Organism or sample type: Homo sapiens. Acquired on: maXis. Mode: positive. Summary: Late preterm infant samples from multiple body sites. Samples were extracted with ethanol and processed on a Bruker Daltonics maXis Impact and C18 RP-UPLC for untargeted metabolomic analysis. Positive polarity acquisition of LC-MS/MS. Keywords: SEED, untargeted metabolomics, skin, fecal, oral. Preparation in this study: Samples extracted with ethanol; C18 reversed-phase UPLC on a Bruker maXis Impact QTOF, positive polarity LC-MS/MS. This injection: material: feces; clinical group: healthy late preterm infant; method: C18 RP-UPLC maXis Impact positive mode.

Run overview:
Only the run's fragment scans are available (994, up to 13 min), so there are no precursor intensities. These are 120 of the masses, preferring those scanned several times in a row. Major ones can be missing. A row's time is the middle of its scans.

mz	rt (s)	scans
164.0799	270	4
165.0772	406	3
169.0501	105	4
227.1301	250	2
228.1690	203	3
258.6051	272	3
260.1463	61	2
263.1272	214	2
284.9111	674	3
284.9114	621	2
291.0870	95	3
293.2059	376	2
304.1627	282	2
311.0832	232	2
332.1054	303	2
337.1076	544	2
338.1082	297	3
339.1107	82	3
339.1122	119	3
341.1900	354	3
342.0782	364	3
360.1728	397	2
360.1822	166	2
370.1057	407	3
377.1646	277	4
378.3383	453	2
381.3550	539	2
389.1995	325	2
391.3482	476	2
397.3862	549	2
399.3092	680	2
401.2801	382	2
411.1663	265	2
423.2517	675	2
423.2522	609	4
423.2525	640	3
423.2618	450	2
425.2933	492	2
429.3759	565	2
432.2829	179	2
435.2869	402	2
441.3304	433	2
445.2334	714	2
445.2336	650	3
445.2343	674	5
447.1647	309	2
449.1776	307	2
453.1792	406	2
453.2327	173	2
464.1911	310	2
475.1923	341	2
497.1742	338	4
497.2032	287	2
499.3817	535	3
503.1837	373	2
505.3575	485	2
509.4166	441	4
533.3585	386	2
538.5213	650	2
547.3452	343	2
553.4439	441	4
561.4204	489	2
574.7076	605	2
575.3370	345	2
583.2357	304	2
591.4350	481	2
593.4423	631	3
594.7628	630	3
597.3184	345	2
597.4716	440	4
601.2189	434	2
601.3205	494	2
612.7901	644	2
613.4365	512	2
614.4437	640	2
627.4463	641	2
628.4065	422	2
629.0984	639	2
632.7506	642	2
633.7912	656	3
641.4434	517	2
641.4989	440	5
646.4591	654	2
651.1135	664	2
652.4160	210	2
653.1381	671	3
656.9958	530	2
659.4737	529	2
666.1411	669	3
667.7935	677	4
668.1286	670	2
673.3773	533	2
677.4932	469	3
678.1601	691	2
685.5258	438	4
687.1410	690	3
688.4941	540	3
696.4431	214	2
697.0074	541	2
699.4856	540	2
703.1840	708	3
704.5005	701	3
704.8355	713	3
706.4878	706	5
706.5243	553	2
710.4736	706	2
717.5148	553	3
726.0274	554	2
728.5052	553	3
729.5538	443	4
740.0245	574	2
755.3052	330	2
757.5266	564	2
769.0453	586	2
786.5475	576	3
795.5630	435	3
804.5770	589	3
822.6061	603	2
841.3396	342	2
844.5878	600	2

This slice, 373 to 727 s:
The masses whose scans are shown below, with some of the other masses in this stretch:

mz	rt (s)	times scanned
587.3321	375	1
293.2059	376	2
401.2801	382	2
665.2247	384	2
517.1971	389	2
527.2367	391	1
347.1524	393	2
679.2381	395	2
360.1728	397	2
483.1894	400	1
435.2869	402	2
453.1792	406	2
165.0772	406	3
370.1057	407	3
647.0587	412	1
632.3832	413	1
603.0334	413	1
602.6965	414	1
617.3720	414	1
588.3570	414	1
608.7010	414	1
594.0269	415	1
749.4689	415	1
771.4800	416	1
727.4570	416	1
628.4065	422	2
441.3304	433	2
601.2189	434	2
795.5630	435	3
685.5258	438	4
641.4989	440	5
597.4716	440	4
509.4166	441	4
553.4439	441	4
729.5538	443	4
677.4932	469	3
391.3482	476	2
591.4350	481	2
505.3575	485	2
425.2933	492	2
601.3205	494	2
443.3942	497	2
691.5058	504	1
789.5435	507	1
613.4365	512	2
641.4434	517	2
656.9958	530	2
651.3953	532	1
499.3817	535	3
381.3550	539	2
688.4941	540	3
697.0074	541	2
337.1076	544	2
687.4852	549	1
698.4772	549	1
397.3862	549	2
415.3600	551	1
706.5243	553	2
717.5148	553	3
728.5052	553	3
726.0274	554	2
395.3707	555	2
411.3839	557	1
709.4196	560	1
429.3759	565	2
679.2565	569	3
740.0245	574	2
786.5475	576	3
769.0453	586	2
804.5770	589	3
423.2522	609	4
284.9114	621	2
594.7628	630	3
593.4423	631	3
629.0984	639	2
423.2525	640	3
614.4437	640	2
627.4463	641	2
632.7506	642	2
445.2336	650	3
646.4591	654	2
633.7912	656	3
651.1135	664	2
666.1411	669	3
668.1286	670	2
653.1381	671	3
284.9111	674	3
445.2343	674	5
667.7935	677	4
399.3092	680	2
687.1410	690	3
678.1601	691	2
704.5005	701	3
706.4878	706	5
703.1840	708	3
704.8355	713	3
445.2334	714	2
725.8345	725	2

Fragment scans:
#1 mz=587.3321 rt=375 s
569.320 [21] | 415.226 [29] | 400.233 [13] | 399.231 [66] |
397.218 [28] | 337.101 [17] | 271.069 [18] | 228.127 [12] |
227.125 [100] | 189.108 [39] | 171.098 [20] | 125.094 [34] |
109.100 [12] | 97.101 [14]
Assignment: Losses from the precursor: H2O to 569.320. Small ions: 97.101 C7H13+.

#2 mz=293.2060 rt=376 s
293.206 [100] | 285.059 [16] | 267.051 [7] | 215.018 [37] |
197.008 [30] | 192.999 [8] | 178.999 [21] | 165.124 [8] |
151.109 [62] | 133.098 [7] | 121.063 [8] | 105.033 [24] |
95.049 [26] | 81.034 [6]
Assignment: Tentative composition C16H30NaO3+. This scan alone may not settle the call.

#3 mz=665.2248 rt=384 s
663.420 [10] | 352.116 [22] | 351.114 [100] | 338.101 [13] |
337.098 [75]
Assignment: Formula candidates: C35H37O13+, score 0.14; C28H41O18+, score 0.10.

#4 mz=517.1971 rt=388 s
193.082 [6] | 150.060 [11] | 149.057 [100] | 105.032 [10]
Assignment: Formula candidates: C25H35NaO8P+, score 0.13.

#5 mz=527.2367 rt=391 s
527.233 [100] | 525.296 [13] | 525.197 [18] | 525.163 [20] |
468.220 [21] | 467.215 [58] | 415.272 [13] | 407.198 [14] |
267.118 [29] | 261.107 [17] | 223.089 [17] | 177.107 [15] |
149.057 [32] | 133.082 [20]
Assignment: Losses from the precursor: C2H4O2 to 467.215.

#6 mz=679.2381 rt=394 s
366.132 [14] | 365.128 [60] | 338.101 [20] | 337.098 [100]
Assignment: Formula candidates: C34H40NaO13+, score 0.08.

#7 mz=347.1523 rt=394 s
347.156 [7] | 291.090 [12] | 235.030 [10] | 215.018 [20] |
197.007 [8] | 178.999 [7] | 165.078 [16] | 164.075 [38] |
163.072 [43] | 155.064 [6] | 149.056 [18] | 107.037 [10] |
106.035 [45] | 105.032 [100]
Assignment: Tentative composition C19H23O6+. The call may need more than this one scan. Much of the strong signal is not assigned to this ion.

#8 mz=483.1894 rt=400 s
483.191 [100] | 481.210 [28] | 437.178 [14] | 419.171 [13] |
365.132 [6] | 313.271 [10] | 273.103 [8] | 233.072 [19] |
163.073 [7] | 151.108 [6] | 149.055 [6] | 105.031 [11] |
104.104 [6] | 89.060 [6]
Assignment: Losses from the precursor: CH2O2 + H2O to 419.171. Small ions: 89.060 C4H9O2+. Often a marker: 89.060 (polyethylene glycol unit); isomers are possible.

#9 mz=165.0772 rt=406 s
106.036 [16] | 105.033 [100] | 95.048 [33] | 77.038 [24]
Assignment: Formula candidates: C7H9N4O+, score 0.82.

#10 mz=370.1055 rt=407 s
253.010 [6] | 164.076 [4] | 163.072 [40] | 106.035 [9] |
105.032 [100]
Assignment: Tentative composition C18H21KNO5+. This ion alone may not settle the call.

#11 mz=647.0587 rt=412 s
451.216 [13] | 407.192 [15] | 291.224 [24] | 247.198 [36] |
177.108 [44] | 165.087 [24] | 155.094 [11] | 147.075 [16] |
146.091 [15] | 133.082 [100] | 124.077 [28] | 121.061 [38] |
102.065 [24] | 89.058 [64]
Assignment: Small ions: 147.075 C5H11N2O3+, 146.091 C5H12N3O2+.

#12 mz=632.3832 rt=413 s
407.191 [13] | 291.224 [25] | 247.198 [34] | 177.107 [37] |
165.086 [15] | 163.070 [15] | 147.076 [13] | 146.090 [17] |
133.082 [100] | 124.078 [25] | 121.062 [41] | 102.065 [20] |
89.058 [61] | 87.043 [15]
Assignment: Small ions: 147.076 C5H11N2O3+, 124.078 C7H10NO+, 89.058 C4H9O2+, 87.043 C4H7O2+. Often a marker: 89.058 (polyethylene glycol unit); isomers are possible.

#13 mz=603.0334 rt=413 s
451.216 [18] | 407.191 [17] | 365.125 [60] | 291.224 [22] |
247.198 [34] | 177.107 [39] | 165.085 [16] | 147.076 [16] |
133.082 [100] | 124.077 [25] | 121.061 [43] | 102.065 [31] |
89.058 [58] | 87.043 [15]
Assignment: Small ions: 89.058 C4H9O2+, 87.043 C4H7O2+. Often a marker: 89.058 (polyethylene glycol unit); isomers are possible.

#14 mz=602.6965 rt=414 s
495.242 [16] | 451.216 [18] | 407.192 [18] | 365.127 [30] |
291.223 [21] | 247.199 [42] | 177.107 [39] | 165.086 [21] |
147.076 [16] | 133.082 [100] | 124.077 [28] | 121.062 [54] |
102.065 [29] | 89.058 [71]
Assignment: No annotation.

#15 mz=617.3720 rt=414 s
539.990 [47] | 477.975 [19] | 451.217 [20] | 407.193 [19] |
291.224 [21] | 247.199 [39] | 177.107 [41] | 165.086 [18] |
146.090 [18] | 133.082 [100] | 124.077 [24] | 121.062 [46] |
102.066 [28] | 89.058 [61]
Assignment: Small ions: 89.058 C4H9O2+. Often a marker: 89.058 (polyethylene glycol unit); isomers are possible.

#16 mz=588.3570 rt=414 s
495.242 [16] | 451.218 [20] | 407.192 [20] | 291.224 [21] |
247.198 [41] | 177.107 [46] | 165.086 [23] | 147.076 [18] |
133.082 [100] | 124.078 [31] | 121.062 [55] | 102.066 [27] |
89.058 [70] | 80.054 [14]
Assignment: Small ions: 124.078 C7H10NO+.

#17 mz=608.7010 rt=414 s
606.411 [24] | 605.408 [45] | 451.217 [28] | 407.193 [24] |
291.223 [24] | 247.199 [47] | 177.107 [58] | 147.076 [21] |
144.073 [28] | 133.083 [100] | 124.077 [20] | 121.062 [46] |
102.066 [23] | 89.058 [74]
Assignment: Unknown.

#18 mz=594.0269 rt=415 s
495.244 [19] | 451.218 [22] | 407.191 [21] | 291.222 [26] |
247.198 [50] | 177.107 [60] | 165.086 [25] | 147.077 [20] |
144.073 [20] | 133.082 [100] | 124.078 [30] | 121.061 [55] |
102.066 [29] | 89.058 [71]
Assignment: Unknown.

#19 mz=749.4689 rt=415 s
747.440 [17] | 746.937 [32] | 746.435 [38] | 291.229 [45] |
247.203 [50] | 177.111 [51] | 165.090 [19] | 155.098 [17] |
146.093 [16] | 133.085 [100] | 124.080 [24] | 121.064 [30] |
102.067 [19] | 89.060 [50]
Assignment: Small ions: 89.060 C4H9O2+. Often a marker: 89.060 (polyethylene glycol unit); isomers are possible.

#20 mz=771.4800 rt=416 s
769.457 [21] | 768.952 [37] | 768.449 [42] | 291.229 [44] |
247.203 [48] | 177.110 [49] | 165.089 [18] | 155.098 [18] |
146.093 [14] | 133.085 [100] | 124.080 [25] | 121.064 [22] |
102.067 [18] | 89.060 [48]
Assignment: Small ions: 89.060 C4H9O2+. Often a marker: 89.060 (polyethylene glycol unit); isomers are possible.

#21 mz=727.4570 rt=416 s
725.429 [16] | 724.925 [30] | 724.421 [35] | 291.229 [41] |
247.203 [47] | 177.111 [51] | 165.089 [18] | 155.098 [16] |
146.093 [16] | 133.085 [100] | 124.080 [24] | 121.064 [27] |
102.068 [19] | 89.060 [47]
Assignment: Small ions: 89.060 C4H9O2+. Often a marker: 89.060 (polyethylene glycol unit); isomers are possible.

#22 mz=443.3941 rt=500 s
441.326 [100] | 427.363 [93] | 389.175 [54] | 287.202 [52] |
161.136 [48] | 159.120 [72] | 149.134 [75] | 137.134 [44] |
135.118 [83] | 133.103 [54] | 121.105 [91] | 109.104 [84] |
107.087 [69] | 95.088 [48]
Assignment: The ion is C30H51O2+. (p = 0.93).
Candidates for C30H50O2 [M+H]+, with the chance of each: 3-epi-glochidiol, C=C(C)C1CCC2(C)CCC3(C)C(CCC4C5(C)C(O)CC(O)C(C)(C)C5CCC43C)C12: 0.09; Betulin, C=C(C)C1CCC2(CO)CCC3(C)C(CCC4C5(C)CCC(O)C(C)(C)C5CCC43C)C12: 0.07; Lup-20(29)-ene-2alpha,3beta-diol, C=C(C)C1CCC2(C)CCC3(C)C(CCC4C5(C)CC(O)C(O)C(C)(C)C5CCC43C)C12: 0.04; none of these: 0.80
Peaks: 107.087 C8H11+; 133.103 C10H13+; 135.118 C10H15+; 137.134 C10H17+; 149.134 C11H17+; 287.202 C19H27O2+; 427.363 C29H47O2+ (CH4 lost)

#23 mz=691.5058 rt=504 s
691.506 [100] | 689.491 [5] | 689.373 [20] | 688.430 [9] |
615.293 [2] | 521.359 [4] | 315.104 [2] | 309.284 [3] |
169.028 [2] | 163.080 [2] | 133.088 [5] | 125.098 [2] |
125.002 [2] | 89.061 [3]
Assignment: Small ions: 125.098 C8H13O+, 89.061 C4H9O2+.

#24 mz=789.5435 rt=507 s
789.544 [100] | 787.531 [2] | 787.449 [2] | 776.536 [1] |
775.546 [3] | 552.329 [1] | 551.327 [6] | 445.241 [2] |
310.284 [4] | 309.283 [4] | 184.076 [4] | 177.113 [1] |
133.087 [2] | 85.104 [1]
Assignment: Unassigned.

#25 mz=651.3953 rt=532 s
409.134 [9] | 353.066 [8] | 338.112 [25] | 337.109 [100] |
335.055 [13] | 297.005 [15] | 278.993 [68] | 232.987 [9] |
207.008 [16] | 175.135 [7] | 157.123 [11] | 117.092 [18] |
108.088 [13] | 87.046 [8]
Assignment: Small ions: 87.046 C4H7O2+.

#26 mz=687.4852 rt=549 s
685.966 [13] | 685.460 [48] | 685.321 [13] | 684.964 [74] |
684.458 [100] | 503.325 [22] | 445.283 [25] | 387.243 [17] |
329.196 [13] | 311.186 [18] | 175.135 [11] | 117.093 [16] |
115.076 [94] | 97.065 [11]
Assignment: Not annotated.

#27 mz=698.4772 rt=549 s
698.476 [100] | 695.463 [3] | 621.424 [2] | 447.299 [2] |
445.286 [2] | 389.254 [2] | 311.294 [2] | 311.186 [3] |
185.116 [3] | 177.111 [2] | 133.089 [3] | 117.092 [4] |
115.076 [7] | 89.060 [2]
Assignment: C38H69NO8P+; most likely C38H68NO8P as [M+H]+. No structure assigned. This scan alone may not settle the call. (p = 0.77).
Peaks: 115.076 C6H11O2+; 117.092 C6H13O2+; 311.186 C17H27O5+; 311.294 C20H39O2+; 698.476 C38H69NO8P+ (precursor)

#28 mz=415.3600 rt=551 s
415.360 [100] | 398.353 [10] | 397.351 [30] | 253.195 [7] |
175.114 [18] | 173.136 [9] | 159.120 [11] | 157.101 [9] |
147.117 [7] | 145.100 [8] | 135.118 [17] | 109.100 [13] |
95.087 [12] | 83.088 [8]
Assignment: C28H47O2+; most likely C28H46O2 as [M+H]+. No structure assigned. This scan alone may not settle the call. (p = 0.72).
Candidates for C28H46O2 [M+H]+, with the chance of each: CC(C)C(C)CC(O)C(C)C1CCC2C3=CC=C4CC(O)CCC4(C)C3CCC21C: 0.06; CC(C)C(C)C(O)CC(C)C1CCC2C3=CC=C4CC(O)CCC4(C)C3CCC21C: 0.05; CCC(CCCC1CCC2C3C(=O)C=C4CC(O)CCC4(C)C3CCC12C)C(C)C: 0.05; CC(CCCC(C)(C)C)C1CCC2C3C(=O)C=C4CC(O)CCC4(C)C3CCC12C: 0.03; none of these: 0.81
Peaks: 95.087 C7H11+; 109.100 C8H13+; 135.118 C10H15+; 147.117 C11H15+; 157.101 C12H13+; 175.114 C12H15O+; 397.351 C28H45O+ (H2O lost); 415.360 C28H47O2+ (precursor)

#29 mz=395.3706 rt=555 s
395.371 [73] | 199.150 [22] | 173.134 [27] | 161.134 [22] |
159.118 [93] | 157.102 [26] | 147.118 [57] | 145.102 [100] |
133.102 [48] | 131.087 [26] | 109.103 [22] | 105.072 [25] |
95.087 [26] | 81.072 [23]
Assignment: Tentative composition C29H47+. (p = 0.88). Class: Steroids and steroid derivatives.
Candidates, with the chance of each: Ikshusterol, CCC(CCC(C)C1CCC2C3C(O)C=C4CC(O)CCC4(C)C3CCC12C)C(C)C as [M+H-2H2O]+: 0.19; Stigmast-4-ene-3,6-diol, CCC(CCC(C)C1CCC2C3CC(O)C4=CC(O)CCC4(C)C3CCC12C)C(C)C as [M+H-2H2O]+: 0.04; CCC(CCC(C)C1CCC2C3C=CC4=CC=CCC4(C)C3CCC12C)C(C)C as [M+H]+: 0.04; none of these: 0.73
Peaks: 81.072 C6H9+; 95.087 C7H11+; 105.072 C8H9+; 109.103 C8H13+; 131.087 C10H11+; 133.102 C10H13+; 145.102 C11H13+; 147.118 C11H15+; 157.102 C12H13+; 159.118 C12H15+; 161.134 C12H17+; 173.134 C13H17+; 199.150 C15H19+; 395.371 C29H47+ (precursor)

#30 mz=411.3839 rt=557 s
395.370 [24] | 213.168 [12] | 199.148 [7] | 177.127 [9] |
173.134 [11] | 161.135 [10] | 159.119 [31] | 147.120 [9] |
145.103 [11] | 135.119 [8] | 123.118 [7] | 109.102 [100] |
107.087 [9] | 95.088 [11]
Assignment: C26H51O3+; most likely C26H50O3 as [M+H]+. No structure assigned. This scan alone may not settle the call. (p = 0.87).
Peaks: 107.087 C8H11+; 109.102 C8H13+; 123.118 C9H15+; 135.119 C10H15+; 145.103 C11H13+; 159.119 C12H15+; 161.135 C12H17+; 173.134 C13H17+; 177.127 C12H17O+

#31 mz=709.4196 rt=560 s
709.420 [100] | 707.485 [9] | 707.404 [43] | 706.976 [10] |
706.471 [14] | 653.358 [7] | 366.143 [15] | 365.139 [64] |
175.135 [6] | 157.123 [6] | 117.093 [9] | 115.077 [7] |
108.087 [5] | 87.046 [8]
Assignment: Formula candidates: C38H61O12+, score 0.08. Losses from the precursor: C4H8 to 653.358. Small ions: 87.046 C4H7O2+.

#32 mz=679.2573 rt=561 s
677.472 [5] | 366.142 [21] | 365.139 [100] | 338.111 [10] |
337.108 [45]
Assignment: Formula candidates: C31H44NaO15+, score 0.12; C28H43N2O17+, score 0.11.

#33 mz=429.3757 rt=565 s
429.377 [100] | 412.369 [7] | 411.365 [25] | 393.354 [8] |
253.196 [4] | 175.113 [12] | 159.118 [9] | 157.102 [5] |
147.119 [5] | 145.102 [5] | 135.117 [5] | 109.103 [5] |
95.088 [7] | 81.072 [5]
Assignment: [M+H]+ of C29H48O2; a weak lead is CCC(CCC(C)C1CCC2C3C(=O)C=C4CC(O)CCC4(C)C3CCC12C)C(C)C or something close to it. (p = 0.51). Class: Steroids and steroid derivatives.
Candidates for C29H48O2 [M+H]+, with the chance of each: CCC(CCC(C)C1CCC2C3C(=O)C=C4CC(O)CCC4(C)C3CCC12C)C(C)C: 0.35; CCC(CCC(C)C1CCC2C3C(C=O)=C4CC(O)CCC4(C)C3CCC12C)C(C)C: 0.07; Stigmastane-3,6-dione, CCC(CCC(C)C1CCC2C3CC(=O)C4CC(=O)CCC4(C)C3CCC12C)C(C)C: 0.05; none of these: 0.53
Peaks: 95.088 C7H11+; 109.103 C8H13+; 135.117 C10H15+; 145.102 C11H13+; 147.119 C11H15+; 157.102 C12H13+; 159.118 C12H15+; 175.113 C12H15O+; 393.354 C29H45+ (2 H2O lost); 411.365 C29H47O+ (H2O lost); 429.377 C29H49O2+ (precursor)

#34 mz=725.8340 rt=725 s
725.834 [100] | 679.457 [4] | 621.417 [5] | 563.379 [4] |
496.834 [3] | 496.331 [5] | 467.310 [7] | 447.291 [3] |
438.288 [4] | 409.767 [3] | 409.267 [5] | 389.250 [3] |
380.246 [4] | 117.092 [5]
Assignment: No confident match or formula.

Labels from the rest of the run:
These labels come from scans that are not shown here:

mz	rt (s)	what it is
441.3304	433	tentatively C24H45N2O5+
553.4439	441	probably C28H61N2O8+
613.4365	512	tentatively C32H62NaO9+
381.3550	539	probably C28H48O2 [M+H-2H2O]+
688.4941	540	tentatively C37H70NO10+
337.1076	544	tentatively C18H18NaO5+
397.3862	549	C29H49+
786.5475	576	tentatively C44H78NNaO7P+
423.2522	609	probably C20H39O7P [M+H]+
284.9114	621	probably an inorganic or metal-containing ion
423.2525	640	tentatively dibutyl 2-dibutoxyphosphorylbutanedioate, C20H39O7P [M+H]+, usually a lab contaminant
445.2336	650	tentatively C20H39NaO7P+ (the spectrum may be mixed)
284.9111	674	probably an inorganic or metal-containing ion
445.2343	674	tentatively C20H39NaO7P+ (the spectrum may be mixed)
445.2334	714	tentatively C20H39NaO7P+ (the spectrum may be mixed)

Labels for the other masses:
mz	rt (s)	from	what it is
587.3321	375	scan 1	not assigned
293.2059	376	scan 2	tentatively C16H30NaO3+
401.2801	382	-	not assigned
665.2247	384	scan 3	not assigned
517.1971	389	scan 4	not assigned
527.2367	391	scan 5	not assigned
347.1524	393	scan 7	tentatively C19H23O6+ (the spectrum may be mixed)
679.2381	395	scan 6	not assigned
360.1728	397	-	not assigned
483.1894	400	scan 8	not assigned
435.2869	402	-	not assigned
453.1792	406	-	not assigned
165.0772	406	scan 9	not assigned
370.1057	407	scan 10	tentatively C18H21KNO5+
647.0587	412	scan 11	not assigned
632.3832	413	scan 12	not assigned
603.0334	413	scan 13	not assigned
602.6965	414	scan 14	not assigned
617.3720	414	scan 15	not assigned
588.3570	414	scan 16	not assigned
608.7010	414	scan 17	not assigned
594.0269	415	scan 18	not assigned
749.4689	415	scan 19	not assigned
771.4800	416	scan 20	not assigned
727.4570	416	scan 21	not assigned
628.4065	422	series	likely an ethoxylated polymer, in a series 44.026 Da apart in neutral mass
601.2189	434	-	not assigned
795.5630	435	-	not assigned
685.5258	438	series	likely an ethoxylated polymer, in a series 44.026 Da apart in neutral mass
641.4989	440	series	likely an ethoxylated polymer, in a series 44.026 Da apart in neutral mass
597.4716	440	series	likely an ethoxylated polymer, in a series 44.026 Da apart in neutral mass
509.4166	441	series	likely an ethoxylated polymer, in a series 44.026 Da apart in neutral mass
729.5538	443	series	likely an ethoxylated polymer, in a series 44.026 Da apart in neutral mass
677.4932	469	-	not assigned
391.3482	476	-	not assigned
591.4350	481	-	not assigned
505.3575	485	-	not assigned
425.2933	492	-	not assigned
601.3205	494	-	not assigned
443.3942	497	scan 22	C30H51O2+
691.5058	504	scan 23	not assigned
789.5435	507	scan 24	not assigned
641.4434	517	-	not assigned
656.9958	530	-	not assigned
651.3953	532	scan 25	not assigned
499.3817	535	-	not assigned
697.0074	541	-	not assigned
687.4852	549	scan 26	not assigned
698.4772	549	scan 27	probably C38H68NO8P [M+H]+
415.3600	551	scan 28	probably C28H46O2 [M+H]+
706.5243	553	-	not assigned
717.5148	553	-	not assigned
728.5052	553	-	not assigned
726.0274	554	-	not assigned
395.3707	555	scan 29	tentatively C29H47+
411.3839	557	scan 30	probably C26H50O3 [M+H]+
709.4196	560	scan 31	not assigned
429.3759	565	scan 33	tentatively CCC(CCC(C)C1CCC2C3C(=O)C=C4CC(O)CCC4(C)C3CCC12C)C(C)C or an isomer, C29H48O2 [M+H]+
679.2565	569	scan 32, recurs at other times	not assigned (perhaps background, or a peak's tail)
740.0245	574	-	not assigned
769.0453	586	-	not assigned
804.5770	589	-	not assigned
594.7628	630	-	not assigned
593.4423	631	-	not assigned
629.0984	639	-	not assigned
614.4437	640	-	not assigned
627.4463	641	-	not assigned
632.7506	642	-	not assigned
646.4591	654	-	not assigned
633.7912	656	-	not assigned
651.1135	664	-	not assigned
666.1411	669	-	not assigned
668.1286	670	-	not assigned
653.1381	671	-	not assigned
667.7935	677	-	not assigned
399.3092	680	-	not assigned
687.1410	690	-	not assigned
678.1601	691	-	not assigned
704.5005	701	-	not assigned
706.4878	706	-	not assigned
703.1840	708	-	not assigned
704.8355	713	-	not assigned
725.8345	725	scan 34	not assigned